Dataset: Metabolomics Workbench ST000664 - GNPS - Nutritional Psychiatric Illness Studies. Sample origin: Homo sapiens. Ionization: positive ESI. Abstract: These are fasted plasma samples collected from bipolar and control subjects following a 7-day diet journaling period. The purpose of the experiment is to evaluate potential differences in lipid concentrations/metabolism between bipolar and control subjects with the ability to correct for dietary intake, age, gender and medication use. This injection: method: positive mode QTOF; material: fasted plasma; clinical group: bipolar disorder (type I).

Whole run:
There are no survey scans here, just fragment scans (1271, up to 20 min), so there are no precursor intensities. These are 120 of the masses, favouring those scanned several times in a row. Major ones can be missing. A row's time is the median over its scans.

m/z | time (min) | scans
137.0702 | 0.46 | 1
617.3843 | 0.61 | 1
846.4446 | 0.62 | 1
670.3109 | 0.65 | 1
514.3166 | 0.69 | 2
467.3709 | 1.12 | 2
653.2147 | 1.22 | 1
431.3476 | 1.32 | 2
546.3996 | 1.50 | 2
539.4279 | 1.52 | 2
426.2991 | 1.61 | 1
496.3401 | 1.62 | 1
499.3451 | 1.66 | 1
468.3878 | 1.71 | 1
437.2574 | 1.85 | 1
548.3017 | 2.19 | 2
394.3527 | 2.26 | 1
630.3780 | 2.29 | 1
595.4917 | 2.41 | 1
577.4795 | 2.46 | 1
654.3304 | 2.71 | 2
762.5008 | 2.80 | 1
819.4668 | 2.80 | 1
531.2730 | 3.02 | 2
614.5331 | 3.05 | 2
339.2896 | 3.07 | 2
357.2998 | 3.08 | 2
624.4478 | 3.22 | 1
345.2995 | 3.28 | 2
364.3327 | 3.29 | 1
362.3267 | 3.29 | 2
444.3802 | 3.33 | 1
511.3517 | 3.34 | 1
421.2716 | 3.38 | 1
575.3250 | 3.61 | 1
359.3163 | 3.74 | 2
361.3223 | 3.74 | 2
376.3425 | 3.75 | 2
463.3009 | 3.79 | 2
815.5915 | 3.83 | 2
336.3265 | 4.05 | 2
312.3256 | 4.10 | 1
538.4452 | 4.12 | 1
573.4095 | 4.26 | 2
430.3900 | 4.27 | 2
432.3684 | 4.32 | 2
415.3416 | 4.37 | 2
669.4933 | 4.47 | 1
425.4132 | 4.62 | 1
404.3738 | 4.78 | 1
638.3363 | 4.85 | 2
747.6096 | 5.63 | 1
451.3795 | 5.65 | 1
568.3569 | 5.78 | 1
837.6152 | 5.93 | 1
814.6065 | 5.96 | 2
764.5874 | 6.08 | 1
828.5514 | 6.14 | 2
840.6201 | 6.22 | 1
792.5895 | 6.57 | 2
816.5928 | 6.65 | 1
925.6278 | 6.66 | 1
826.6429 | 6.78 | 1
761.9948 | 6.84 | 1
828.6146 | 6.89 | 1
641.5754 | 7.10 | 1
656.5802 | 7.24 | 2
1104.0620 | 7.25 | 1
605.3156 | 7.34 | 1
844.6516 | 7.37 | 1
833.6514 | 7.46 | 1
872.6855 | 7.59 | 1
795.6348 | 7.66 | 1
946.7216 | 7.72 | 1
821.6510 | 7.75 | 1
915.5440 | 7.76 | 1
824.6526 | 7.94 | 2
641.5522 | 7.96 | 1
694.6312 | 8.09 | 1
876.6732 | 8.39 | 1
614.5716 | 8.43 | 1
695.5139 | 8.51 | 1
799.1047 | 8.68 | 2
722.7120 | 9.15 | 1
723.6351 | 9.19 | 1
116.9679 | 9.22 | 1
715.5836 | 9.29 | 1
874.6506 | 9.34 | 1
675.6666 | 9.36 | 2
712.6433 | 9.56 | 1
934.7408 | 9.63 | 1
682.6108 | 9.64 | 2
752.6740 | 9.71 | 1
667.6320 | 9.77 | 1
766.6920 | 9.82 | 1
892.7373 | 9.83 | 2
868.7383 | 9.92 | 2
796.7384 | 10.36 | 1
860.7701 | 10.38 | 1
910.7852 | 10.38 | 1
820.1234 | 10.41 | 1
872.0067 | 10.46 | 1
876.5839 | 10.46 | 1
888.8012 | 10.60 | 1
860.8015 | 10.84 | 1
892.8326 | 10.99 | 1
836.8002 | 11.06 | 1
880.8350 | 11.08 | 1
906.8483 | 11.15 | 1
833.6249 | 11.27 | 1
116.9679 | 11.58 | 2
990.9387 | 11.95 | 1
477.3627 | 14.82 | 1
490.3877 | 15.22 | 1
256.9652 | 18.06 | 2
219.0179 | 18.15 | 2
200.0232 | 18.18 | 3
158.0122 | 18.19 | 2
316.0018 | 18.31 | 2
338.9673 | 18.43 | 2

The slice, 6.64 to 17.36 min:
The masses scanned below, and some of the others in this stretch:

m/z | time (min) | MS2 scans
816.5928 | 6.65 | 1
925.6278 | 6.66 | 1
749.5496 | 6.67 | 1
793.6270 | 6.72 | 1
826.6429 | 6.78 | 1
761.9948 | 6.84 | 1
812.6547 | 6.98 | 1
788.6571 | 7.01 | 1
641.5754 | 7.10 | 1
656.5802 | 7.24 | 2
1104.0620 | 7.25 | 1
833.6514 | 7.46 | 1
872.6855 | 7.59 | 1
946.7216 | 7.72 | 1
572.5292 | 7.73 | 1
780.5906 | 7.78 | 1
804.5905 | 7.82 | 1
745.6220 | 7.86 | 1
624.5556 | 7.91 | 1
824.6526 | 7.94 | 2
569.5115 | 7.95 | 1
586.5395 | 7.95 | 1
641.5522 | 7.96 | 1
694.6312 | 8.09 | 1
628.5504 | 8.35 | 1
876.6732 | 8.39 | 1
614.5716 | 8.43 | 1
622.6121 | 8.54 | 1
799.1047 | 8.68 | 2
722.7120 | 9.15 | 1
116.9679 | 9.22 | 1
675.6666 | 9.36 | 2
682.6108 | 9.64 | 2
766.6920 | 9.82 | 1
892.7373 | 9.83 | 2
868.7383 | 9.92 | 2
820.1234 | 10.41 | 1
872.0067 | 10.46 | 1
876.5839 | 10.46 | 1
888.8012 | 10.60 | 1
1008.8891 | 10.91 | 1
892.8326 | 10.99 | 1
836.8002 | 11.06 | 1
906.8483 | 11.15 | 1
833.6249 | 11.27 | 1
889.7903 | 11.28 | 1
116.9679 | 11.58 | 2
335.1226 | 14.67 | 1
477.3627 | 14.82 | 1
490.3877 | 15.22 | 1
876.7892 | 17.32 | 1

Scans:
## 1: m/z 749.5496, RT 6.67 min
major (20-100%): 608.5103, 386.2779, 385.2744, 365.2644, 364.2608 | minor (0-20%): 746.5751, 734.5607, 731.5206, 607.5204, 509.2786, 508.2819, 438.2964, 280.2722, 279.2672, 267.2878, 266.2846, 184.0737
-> Tentative composition C44H78O7P+. This ion alone may not settle the call. (p = 0.90).
Peak formulas, by exact mass: 364.2608 C22H36O4+•

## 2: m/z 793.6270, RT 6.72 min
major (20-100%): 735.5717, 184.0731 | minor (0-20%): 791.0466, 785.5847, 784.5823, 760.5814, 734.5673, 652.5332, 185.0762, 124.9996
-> Tentatively the lipid SM 41:5;O2 (C46H85N2O6P, [M+H]+). (p = 0.65).
Peak formulas, by exact mass: 735.5717 C44H80O6P+; 184.0731 C5H15NO4P+

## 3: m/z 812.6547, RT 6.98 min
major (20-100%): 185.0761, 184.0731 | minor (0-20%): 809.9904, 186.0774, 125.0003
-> Formula only (level 4): ion C47H91NO7P+; adduct uncertain.
Peak formulas, by exact mass: 184.0731 C5H15NO4P+

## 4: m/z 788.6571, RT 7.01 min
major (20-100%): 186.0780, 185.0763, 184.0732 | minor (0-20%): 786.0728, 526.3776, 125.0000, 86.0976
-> Lipid PC O-37:1 (C45H90NO7P, [M+H]+); chains and positions are not fixed. (p = 0.94).
Peak formulas, by exact mass: 184.0732 C5H15NO4P+; 125.0000 C2H6O4P+

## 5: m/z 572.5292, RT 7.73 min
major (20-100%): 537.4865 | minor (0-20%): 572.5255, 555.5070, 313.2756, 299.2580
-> Tentative composition C34H70NO5+.
Peak formulas, by exact mass: 572.5255 precursor; 537.4865 C34H65O4+; 313.2756 C19H37O3+; 299.2580 C18H35O3+

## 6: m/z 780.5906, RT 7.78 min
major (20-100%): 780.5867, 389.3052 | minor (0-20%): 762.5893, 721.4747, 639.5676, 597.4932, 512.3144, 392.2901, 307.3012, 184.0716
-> Composition C45H83NO7P+; not identified further. (p = 1.00). Likely class: Glycerophospholipids.
Peak formulas, by exact mass: 780.5867 precursor; 512.3144 C27H47NO6P+; 392.2901 C24H40O4+•; 389.3052 C25H41O3+

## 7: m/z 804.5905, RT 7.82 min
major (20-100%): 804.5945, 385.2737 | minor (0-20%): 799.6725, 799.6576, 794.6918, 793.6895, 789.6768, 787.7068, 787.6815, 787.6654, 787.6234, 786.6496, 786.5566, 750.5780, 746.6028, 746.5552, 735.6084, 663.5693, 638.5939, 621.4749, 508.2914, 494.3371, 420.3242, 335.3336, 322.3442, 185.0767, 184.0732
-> Composition C47H83NO7P+; not identified further. (p = 0.99). Likely class: Glycerophospholipids.
Peak formulas, by exact mass: 804.5945 precursor; 750.5780 C44H81NO6P+; 335.3336 C23H43O+; 184.0732 C5H15NO4P+

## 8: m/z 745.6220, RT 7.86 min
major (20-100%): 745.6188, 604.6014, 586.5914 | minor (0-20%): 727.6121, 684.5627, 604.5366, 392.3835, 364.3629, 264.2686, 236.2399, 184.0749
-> Composition C42H86N2O6P+; not identified further. (p = 1.00). Likely class: Organic phosphoric acids and derivatives.
Peak formulas, by exact mass: 745.6188 precursor; 727.6121 C42H84N2O5P+; 604.6014 C40H78NO2+; 586.5914 C40H76NO+; 264.2686 C18H34N+; 184.0749 C12H10NO+

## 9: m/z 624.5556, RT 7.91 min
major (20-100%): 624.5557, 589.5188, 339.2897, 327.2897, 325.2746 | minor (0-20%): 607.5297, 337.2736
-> DG 35:2, C38H70O5, [M+NH4]+; diacylglycerol by its class-specific fragments.
Peak formulas, by exact mass: 624.5557 precursor; 607.5297 C38H71O5+; 589.5188 C38H69O4+; 339.2897 C21H39O3+; 337.2736 C21H37O3+; 327.2897 C20H39O3+; 325.2746 C20H37O3+

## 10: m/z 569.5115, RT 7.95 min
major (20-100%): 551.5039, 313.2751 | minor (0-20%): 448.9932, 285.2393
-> Tentative composition C35H69O5+.
Peak formulas, by exact mass: 551.5039 C35H67O4+; 313.2751 C19H37O3+

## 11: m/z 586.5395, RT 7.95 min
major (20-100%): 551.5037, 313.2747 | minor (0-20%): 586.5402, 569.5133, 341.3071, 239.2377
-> Fragments are those of a diacylglycerol. Mass fits DG 16:0_16:0, C35H68O5, as [M+NH4]+.
Peak formulas, by exact mass: 586.5402 precursor; 569.5133 C35H69O5+; 551.5037 C35H67O4+; 313.2747 C19H37O3+

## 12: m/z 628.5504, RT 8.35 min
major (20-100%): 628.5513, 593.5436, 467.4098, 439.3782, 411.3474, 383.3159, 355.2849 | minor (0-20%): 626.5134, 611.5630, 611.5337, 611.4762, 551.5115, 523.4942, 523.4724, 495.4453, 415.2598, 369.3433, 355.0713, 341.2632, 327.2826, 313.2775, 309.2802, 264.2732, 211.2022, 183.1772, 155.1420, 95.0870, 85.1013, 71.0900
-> Composition C37H74NO6+; not identified further. (p = 1.00). Likely class: Glycerolipids.
Peak formulas, by exact mass: 628.5513 precursor; 523.4724 C33H63O4+; 495.4453 C34H57NO+•; 467.4098 C29H55O4+; 439.3782 C27H51O4+; 411.3474 C25H47O4+; 383.3159 C23H43O4+; 355.2849 C21H39O4+; 313.2775 C22H35N+•

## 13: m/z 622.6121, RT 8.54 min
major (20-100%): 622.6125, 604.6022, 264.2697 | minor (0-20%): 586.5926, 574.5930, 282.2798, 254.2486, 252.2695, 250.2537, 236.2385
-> Cer 40:1;O2, C40H79NO3, [M+H]+; ceramide by its class-specific fragments. Only the total of carbons and double bonds is known.
Peak formulas, by exact mass: 622.6125 precursor; 604.6022 C40H78NO2+; 586.5926 C40H76NO+; 282.2798 C18H36NO+; 264.2697 C18H34N+; 252.2695 C17H34N+; 250.2537 C17H32N+; 236.2385 C16H30N+

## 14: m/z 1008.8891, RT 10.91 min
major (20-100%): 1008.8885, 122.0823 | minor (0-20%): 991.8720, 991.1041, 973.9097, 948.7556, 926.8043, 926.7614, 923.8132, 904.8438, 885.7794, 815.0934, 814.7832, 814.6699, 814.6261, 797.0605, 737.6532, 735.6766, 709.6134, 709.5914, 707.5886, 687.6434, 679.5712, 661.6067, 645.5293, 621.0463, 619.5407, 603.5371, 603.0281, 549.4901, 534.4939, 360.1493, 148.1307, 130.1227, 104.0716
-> Tentative composition C63H119NNaO6+. This ion alone may not settle the call. (p = 0.69).
Peak formulas, by exact mass: 1008.8885 precursor; 991.8720 C63H116NaO6+; 709.6134 C45H82NaO4+; 687.6434 C47H84NaO+; 130.1227 C7H16NO+; 122.0823 C4H12NO3+; 104.0716 C4H10NO2+

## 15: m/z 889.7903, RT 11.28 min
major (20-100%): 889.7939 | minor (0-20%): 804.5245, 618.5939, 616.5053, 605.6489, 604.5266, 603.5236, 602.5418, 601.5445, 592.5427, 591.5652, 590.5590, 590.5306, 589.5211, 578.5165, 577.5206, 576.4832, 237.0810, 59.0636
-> Tentative composition C55H105N2O6+. This ion alone may not settle the call. (p = 0.53).
Peak formulas, by exact mass: 889.7939 precursor; 616.5053 C39H68O5+•; 603.5236 C38H69NO4+•; 602.5418 C38H70N2O3+•; 590.5306 C38H70O4+•; 589.5211 C38H69O4+; 578.5165 C36H68NO4+; 577.5206 C37H69O4+; 576.4832 C35H64N2O4+•

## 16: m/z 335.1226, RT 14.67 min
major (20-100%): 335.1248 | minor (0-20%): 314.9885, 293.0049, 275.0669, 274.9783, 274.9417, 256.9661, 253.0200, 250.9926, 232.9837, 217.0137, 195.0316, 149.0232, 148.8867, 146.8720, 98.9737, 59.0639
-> Tentative composition C19H20NaO4+. This ion alone may not settle the call.

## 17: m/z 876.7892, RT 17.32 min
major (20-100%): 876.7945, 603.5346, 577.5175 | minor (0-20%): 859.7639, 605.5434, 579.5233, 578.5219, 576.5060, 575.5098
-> Tentative composition C55H104NO6+.

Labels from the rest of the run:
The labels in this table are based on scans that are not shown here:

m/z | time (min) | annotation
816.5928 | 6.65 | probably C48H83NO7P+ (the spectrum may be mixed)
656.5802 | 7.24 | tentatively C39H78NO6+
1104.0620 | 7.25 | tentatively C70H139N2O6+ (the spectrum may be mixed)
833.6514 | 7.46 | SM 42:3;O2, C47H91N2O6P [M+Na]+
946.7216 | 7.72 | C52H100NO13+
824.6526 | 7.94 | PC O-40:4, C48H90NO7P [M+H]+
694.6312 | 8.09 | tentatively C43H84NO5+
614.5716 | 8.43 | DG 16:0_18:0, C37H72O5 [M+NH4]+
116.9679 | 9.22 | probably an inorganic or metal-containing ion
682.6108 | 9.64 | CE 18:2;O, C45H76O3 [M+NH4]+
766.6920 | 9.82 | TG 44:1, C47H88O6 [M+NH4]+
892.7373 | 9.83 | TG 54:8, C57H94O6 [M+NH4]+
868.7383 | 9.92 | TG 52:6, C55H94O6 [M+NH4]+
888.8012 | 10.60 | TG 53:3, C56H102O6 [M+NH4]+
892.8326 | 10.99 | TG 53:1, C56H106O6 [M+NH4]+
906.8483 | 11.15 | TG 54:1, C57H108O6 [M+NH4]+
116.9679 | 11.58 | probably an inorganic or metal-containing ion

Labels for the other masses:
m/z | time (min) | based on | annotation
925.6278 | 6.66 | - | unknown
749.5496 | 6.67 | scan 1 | tentatively C44H78O7P+
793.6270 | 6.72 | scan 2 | tentatively SM 41:5;O2, C46H85N2O6P [M+H]+
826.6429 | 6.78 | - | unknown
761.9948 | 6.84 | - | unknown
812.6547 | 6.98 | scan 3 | C47H91NO7P+
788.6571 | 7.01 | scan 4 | PC O-37:1, C45H90NO7P [M+H]+
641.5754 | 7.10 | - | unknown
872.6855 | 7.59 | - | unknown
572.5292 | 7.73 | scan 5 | tentatively C34H70NO5+
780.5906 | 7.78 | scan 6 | C45H83NO7P+
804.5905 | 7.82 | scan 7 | C47H83NO7P+
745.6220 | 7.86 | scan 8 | C42H86N2O6P+
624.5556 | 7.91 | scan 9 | DG 35:2, C38H70O5 [M+NH4]+
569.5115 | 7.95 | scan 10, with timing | probably [M+H]+ of the molecule that gives 586.5395 (DG 16:0_16:0)
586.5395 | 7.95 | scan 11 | DG 16:0_16:0, C35H68O5 [M+NH4]+
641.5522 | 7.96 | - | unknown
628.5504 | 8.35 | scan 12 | C37H74NO6+
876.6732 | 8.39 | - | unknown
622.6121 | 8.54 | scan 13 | Cer 40:1;O2, C40H79NO3 [M+H]+
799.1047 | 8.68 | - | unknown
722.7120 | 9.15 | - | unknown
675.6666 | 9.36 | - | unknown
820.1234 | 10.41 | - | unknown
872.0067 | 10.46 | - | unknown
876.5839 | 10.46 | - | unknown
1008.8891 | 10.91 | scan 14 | tentatively C63H119NNaO6+
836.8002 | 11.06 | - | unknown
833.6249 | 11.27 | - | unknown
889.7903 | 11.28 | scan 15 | tentatively C55H105N2O6+
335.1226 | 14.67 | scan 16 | tentatively C19H20NaO4+
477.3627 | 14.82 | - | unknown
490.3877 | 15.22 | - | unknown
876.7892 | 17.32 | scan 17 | perhaps an isotope peak of C55H104NO6+

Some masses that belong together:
- At 7.95 min, 2 masses probably come from one molecule, DG 16:0_16:0 (C35H68O5): 586.5395 [M+NH4]+ and 569.5115 [M+H]+.